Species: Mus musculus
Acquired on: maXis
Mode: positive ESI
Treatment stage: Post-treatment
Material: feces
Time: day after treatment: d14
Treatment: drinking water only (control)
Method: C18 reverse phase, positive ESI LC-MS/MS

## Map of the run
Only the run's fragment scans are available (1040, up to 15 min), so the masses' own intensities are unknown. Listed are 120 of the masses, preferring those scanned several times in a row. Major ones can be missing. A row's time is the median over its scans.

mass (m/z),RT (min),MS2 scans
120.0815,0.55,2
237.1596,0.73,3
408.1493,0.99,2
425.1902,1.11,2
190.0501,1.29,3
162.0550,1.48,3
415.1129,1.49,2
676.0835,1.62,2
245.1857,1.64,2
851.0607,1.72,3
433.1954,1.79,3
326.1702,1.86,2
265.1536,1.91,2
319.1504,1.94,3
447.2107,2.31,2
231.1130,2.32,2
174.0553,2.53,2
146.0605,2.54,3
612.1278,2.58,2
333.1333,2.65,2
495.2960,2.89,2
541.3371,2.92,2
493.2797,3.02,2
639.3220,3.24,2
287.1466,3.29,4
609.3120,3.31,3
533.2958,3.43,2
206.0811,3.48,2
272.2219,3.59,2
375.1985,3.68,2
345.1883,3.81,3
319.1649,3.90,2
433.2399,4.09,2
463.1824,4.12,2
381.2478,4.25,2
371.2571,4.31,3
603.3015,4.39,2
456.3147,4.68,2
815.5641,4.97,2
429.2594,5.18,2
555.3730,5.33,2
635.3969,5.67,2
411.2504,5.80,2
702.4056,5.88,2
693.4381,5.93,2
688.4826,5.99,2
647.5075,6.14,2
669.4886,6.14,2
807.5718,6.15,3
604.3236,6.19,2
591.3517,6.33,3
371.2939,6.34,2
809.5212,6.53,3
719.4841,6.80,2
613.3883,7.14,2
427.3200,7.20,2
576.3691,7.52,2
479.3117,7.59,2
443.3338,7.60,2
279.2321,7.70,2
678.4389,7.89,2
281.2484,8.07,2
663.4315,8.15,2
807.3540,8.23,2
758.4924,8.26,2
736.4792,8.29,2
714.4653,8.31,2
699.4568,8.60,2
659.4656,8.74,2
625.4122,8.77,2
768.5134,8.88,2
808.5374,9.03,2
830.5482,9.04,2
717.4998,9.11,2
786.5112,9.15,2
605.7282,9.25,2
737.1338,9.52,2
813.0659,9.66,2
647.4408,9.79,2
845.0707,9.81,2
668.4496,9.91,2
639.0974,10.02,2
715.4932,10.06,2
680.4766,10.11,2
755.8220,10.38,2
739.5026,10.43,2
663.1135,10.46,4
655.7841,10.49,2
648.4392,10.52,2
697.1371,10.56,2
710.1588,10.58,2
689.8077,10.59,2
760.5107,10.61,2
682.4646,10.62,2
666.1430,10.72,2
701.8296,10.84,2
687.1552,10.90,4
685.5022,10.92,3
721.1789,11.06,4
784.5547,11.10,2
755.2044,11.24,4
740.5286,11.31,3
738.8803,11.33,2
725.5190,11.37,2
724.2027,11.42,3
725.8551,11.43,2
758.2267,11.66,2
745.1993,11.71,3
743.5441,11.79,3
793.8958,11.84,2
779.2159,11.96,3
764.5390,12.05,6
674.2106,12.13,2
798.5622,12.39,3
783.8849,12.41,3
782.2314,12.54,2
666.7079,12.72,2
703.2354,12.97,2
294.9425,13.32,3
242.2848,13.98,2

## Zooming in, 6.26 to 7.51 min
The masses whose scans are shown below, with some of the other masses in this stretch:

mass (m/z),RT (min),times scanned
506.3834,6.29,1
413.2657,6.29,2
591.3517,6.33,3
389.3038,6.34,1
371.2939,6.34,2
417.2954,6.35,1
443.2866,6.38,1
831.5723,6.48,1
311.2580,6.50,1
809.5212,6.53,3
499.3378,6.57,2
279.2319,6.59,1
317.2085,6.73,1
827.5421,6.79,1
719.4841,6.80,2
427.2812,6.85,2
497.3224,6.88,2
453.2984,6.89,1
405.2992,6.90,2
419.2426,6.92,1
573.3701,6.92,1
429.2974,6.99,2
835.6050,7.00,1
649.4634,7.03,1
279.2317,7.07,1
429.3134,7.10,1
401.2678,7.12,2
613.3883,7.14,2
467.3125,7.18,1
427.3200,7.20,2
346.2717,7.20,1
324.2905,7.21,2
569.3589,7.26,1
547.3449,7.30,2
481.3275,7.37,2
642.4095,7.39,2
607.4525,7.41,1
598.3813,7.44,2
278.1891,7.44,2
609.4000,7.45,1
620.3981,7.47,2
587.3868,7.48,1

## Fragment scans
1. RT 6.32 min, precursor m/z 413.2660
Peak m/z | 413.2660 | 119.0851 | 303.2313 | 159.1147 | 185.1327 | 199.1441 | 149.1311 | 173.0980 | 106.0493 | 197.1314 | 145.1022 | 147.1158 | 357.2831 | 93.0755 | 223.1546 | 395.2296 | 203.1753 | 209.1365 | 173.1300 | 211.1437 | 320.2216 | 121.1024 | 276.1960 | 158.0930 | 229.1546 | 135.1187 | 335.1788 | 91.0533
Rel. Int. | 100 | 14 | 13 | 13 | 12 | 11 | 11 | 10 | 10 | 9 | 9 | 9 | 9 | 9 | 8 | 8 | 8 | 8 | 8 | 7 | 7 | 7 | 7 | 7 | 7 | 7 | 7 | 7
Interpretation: C24H38NaO4+; most likely C24H38O4 as [M+Na]+. No structure assigned.

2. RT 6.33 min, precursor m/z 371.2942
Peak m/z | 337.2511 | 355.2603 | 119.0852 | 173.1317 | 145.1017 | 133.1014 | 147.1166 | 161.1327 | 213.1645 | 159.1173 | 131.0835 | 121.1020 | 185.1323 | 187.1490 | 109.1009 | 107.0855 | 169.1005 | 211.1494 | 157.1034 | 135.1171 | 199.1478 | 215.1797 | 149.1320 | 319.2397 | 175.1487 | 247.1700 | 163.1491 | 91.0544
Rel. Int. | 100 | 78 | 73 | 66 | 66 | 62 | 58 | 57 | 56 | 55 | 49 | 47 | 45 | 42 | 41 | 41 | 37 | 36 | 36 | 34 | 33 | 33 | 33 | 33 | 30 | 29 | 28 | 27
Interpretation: The ion is C25H39O2+. Confidence 1.00. Likely class: Steroids and steroid derivatives.
Peak formulas, by exact mass: 91.0544 C7H7+; 107.0855 C8H11+; 109.1009 C8H13+; 119.0852 C9H11+; 121.1020 C9H13+; 133.1014 C10H13+; 135.1171 C10H15+; 145.1017 C11H13+; 147.1166 C11H15+; 149.1320 C11H17+; 159.1173 C12H15+; 161.1327 C12H17+; 163.1491 C12H19+; 169.1005 C13H13+; 173.1317 C13H17+; 175.1487 C13H19+; 185.1323 C14H17+; 187.1490 C14H19+; 199.1478 C15H19+; 211.1494 C16H19+; 213.1645 C16H21+; 215.1797 C16H23+; 247.1700 C16H23O2+; 319.2397 C24H31+; 337.2511 C24H33O+; 355.2603 C24H35O2+

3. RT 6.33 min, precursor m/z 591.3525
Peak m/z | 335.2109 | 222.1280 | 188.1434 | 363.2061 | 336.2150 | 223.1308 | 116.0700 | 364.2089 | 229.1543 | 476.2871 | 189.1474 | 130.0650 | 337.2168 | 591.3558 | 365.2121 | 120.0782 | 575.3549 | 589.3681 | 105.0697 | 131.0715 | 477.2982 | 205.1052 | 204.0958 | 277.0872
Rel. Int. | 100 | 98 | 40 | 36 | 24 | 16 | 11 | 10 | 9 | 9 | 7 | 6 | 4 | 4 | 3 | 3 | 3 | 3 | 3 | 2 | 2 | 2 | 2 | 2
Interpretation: Ion formula probably C34H47N4O5+. Confidence 0.63.
Peak formulas, by exact mass: 116.0700 C5H10NO2+; 130.0650 C9H8N+; 188.1434 C13H18N+; 222.1280 C16H16N+; 229.1543 C11H21N2O3+; 335.2109 C22H27N2O+; 363.2061 C23H27N2O2+; 476.2871 C29H38N3O3+; 591.3558 C34H47N4O5+ (precursor)

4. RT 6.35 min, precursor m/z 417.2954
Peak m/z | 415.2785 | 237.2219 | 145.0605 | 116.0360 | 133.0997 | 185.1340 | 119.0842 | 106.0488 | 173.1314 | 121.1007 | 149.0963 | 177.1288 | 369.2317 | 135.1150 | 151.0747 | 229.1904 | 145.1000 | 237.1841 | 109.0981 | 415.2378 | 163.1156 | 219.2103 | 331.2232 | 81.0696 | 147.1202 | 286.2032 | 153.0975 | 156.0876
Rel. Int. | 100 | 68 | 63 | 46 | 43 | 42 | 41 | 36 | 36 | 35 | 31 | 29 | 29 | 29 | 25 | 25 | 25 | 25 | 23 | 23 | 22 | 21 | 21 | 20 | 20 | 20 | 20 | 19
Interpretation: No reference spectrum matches. Tentative formulas, best first: C21H41N2O6+ 0.26. By mass alone: 145.0605 C5H9N2O3+, 121.1007 C9H13+, 106.0488 C3H8NO3+, 81.0696 C6H9+.

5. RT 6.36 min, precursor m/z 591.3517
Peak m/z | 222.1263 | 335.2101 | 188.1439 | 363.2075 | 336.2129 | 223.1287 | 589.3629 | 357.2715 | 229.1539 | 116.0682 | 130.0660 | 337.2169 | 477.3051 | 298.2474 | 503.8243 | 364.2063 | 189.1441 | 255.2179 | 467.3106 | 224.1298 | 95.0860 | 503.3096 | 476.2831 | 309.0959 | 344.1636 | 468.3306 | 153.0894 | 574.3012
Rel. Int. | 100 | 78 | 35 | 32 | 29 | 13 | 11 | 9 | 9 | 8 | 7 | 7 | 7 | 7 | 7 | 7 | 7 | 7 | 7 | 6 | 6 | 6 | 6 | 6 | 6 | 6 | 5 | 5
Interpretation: Ion formula probably C34H47N4O5+. Confidence 0.63.
Peak formulas, by exact mass: 95.0860 C7H11+; 130.0660 C9H8N+; 188.1439 C13H18N+; 222.1263 C16H16N+; 229.1539 C11H21N2O3+; 255.2179 C13H27N4O+; 298.2474 C16H32N3O2+; 309.0959 C16H13N4O3+; 335.2101 C22H27N2O+; 344.1636 C23H22NO2+; 363.2075 C23H27N2O2+; 477.3051 C25H41N4O5+

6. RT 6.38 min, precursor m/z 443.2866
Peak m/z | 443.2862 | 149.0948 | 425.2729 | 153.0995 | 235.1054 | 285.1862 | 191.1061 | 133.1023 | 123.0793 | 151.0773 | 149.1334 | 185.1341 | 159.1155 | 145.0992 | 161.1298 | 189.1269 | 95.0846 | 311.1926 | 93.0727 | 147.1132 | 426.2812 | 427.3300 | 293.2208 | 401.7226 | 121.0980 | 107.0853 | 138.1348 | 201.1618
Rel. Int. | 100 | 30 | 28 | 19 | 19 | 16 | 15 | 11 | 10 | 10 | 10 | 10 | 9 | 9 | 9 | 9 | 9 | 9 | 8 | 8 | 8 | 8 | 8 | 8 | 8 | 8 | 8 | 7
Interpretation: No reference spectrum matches. No formula scored well. By mass alone: 149.1334 C11H17+, 107.0853 C8H11+.

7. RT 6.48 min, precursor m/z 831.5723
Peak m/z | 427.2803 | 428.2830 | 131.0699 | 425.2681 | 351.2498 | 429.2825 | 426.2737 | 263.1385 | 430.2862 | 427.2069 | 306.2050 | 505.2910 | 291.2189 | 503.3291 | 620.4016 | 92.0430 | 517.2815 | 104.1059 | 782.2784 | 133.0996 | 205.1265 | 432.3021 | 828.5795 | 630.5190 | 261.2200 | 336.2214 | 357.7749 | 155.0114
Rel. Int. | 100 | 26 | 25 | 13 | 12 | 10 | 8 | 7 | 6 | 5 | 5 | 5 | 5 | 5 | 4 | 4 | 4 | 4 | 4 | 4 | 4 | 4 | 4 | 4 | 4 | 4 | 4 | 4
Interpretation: Ion formula probably C50H80NaO8+. Confidence 0.89.
Peak formulas, by exact mass: 131.0699 C6H11O3+; 263.1385 C17H20NaO+; 351.2498 C19H36NaO4+; 427.2803 C25H40NaO4+; 517.2815 C29H41O8+

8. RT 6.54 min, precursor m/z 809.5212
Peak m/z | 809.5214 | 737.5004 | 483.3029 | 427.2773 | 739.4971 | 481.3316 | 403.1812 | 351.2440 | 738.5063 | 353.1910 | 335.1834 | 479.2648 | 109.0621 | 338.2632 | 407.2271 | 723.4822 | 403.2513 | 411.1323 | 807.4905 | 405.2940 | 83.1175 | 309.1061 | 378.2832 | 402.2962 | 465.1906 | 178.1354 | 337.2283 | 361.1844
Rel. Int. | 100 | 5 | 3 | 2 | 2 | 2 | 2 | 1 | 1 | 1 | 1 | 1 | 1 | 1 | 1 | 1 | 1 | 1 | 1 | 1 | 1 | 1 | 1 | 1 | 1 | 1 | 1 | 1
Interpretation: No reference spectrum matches. No formula scored well.

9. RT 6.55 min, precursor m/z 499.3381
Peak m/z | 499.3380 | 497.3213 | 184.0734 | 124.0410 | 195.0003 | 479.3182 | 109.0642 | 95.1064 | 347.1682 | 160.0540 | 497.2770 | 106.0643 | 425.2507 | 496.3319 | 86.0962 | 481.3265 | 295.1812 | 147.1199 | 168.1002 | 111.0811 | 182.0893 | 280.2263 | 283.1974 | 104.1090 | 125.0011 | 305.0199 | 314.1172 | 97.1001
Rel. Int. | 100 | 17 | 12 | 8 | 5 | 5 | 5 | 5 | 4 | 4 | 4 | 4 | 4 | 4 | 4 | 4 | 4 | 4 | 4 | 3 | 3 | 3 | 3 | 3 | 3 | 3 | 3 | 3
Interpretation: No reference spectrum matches. No formula scored well. Neutral losses: H2O to 481.3265. By mass alone: 111.0811 C7H11O+, 97.1001 C7H13+, 86.0962 C5H12N+.

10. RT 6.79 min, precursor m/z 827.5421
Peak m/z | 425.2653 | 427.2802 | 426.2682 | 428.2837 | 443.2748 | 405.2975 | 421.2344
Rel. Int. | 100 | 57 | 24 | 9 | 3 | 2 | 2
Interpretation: Ion formula probably C50H76NaO8+. Another ion of the same compound would help confirm this. Confidence 0.67.
Peak formulas, by exact mass: 427.2802 C25H40NaO4+

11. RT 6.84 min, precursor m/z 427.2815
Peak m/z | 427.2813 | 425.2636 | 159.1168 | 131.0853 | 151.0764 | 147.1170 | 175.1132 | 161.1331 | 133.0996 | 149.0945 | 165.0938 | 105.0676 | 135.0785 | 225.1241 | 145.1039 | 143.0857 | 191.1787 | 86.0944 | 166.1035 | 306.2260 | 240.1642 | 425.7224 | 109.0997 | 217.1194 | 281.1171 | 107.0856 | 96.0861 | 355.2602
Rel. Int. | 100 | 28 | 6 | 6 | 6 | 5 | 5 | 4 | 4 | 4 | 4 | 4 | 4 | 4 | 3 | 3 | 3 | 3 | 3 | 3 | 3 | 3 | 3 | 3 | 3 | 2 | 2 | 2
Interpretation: The ion is C25H40NaO4+. Confidence 0.93. Likely class: Steroids and steroid derivatives. Another ion of the same compound would help confirm this.
Peak formulas, by exact mass: 107.0856 C8H11+; 131.0853 C10H11+; 135.0785 C7H12NaO+; 143.0857 C11H11+; 147.1170 C11H15+; 149.0945 C8H14NaO+; 159.1168 C12H15+; 161.1331 C12H17+; 191.1787 C14H23+; 217.1194 C12H18NaO2+; 225.1241 C14H18NaO+; 355.2602 C22H36NaO2+; 427.2813 C25H40NaO4+ (precursor)

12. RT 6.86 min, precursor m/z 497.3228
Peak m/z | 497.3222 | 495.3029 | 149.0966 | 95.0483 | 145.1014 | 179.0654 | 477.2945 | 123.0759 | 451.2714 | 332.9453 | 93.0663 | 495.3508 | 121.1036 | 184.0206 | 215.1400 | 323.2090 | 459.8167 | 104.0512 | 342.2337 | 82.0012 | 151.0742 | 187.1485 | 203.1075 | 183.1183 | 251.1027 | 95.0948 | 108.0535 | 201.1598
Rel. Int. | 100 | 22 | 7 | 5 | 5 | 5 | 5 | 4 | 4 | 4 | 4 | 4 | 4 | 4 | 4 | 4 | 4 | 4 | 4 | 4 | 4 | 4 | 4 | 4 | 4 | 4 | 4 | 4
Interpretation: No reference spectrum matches. No formula scored well. By mass alone: 149.0966 C10H13O+, 145.1014 C11H13+.

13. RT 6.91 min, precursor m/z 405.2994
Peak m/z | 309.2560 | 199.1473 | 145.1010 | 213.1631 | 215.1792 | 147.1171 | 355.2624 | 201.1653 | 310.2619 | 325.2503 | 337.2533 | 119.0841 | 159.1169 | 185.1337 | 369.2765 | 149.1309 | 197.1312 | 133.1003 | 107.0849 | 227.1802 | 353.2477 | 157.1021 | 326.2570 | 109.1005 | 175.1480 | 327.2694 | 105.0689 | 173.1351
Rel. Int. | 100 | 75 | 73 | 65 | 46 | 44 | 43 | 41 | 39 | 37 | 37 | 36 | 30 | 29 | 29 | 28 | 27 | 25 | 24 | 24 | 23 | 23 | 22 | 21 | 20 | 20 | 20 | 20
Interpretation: Tentative: methyl (3alpha)-3-hydroxy-12-oxocholan-24-oate (C25H40O4, [M+H]+), C12CC(=O)C3(C)C(C(C)CCC(=O)OC)CCC3C1CCC1CC(O)CCC12C, or a close isomer. Class: Lipids and lipid-like molecules / Steroids and steroid derivatives.
Peak formulas, by exact mass: 105.0689 C8H9+; 107.0849 C8H11+; 109.1005 C8H13+; 133.1003 C10H13+; 145.1010 C11H13+; 147.1171 C11H15+; 157.1021 C12H13+; 159.1169 C12H15+; 175.1480 C13H19+; 199.1473 C15H19+; 213.1631 C16H21+; 215.1792 C16H23+; 227.1802 C17H23+; 309.2560 C23H33+; 327.2694 C23H35O+; 337.2533 C24H33O+; 355.2624 C24H35O2+; 369.2765 C25H37O2+

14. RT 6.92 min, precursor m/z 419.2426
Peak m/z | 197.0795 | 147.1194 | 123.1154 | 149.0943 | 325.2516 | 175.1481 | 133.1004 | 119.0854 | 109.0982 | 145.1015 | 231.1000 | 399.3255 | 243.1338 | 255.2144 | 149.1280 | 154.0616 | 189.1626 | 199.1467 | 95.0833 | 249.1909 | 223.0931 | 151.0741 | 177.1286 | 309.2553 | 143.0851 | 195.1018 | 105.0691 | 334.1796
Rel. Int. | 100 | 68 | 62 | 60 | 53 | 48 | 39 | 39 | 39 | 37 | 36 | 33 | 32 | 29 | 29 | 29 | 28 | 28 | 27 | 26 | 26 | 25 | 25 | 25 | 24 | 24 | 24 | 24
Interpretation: Ion formula probably C24H35O6+.

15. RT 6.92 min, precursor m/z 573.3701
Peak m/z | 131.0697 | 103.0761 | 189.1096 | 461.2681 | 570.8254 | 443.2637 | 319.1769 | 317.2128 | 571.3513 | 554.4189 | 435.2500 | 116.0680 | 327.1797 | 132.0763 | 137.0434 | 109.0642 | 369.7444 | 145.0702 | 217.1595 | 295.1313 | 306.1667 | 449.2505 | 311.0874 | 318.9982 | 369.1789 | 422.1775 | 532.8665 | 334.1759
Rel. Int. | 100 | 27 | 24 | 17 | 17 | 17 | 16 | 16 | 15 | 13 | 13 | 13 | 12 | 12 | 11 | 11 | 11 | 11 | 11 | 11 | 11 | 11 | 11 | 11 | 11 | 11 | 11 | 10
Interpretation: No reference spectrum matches. No formula scored well. By mass alone: 103.0761 C5H11O2+.

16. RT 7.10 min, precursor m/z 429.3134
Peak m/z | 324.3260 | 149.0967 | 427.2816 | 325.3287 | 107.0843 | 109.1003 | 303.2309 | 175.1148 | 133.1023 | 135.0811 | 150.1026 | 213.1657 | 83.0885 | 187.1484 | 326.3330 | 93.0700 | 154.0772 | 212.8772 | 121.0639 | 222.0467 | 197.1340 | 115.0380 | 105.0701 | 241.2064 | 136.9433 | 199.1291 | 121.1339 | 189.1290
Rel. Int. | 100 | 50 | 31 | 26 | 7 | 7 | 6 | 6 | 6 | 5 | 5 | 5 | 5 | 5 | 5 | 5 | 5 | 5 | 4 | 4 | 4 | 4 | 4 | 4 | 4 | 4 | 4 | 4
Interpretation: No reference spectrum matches. No formula scored well. By mass alone: 149.0967 C10H13O+, 135.0811 C9H11O+.

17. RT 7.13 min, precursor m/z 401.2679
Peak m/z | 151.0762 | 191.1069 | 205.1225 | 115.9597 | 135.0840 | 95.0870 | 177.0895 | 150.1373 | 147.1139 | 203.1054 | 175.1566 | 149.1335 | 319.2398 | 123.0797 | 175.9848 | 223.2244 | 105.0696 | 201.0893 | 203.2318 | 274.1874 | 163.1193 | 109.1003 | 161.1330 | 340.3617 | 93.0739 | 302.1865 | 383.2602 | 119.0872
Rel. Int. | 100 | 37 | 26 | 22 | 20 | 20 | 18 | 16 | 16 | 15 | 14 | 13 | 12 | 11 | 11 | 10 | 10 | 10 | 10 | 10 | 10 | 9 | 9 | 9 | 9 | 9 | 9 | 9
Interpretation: The ion is C25H37O4+. Confidence 0.94.
Candidates for C25H36O4 [M+H]+, with the chance of each: 11'-carboxy-gamma-tocotrienol, CC(=CCCC1(C)CCc2cc(O)c(C)c(C)c2O1)CCC=C(C)CCC(=O)O 0.34; CCOC(=O)C(=CCCC(C)=CCc1cc(OC)ccc1OC)CCC=C(C)C 0.08; none of these 0.58
Peak formulas, by exact mass: 105.0696 C8H9+; 109.1003 C8H13+; 123.0797 C8H11O+; 151.0762 C9H11O2+; 161.1330 C12H17+; 191.1069 C12H15O2+; 203.1054 C13H15O2+; 205.1225 C13H17O2+; 319.2398 C24H31+; 383.2602 C25H35O3+

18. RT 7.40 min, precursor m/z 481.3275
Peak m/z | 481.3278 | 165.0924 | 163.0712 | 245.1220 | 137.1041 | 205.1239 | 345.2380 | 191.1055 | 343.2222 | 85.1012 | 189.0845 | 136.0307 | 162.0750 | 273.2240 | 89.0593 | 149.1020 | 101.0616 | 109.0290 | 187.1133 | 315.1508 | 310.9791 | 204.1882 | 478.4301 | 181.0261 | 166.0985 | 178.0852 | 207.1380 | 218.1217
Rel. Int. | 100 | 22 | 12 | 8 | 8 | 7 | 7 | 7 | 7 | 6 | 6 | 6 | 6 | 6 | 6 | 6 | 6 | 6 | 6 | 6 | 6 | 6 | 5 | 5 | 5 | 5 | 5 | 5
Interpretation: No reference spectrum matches. No formula scored well. By mass alone: 109.0290 C6H5O2+, 89.0593 C4H9O2+, 85.1012 C6H13+. Often a marker: 89.0593 (polyethylene glycol unit); isomers are possible.

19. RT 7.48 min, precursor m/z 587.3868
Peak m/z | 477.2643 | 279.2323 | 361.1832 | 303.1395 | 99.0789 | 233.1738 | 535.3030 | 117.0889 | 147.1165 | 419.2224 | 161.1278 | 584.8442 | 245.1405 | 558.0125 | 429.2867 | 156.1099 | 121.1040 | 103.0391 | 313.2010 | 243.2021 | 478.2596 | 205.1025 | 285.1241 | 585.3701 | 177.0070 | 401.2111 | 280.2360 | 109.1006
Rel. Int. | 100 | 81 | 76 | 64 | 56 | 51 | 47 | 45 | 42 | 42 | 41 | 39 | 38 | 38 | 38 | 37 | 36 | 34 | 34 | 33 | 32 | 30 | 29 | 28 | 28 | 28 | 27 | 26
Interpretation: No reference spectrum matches. No formula scored well. By mass alone: 147.1165 C11H15+, 109.1006 C8H13+, 103.0391 C4H7O3+.

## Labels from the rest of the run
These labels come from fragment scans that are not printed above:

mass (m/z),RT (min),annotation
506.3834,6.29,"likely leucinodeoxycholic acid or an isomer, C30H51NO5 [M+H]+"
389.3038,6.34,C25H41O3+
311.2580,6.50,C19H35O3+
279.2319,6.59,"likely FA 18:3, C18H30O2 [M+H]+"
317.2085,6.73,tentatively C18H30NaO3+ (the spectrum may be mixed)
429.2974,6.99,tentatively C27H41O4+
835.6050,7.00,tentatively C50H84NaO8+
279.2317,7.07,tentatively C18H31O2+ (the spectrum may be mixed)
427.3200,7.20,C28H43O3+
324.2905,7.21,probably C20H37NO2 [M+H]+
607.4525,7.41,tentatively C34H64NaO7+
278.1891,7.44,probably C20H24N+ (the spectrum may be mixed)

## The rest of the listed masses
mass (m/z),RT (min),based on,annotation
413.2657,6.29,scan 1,probably C24H38O4 [M+Na]+
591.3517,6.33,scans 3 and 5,tentatively C34H47N4O5+
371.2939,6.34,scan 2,C25H39O2+
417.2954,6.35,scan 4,unknown
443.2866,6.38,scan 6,unknown
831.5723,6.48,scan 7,tentatively C50H80NaO8+
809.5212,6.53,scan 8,unknown
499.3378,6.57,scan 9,unknown
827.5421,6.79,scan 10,tentatively C50H76NaO8+
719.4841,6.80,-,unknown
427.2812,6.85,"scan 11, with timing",probably [M+Na]+ of the molecule that gives 405.2992 (C25H40O4)
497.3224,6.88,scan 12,unknown
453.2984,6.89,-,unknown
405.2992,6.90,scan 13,"tentatively methyl (3alpha)-3-hydroxy-12-oxocholan-24-oate or an isomer, C25H40O4 [M+H]+"
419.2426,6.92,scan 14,tentatively C24H35O6+
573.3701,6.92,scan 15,unknown
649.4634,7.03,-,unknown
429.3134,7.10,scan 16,unknown
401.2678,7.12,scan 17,C25H37O4+
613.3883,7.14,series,"probably a PEG-type polymer or detergent, in a series 44.026 Da apart in neutral mass"
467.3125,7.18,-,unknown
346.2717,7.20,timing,probably [M+Na]+ of the molecule that gives 324.2905 (C20H37NO2)
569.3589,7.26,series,"probably a PEG-type polymer or detergent, in a series 44.026 Da apart in neutral mass"
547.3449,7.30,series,"probably a PEG-type polymer or detergent, in a series 44.026 Da apart in neutral mass"
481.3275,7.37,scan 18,unknown
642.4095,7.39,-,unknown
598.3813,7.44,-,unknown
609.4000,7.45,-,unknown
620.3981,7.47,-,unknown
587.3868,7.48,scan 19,unknown

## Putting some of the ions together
- At 6.90 min, 2 masses probably come from one molecule, tentatively methyl (3alpha)-3-hydroxy-12-oxocholan-24-oate or an isomer (C25H40O4): 405.2992 [M+H]+ and 427.2812 [M+Na]+.
- At 7.21 min, 2 masses probably come from one molecule, C20H37NO2: 324.2905 [M+H]+ and 346.2717 [M+Na]+.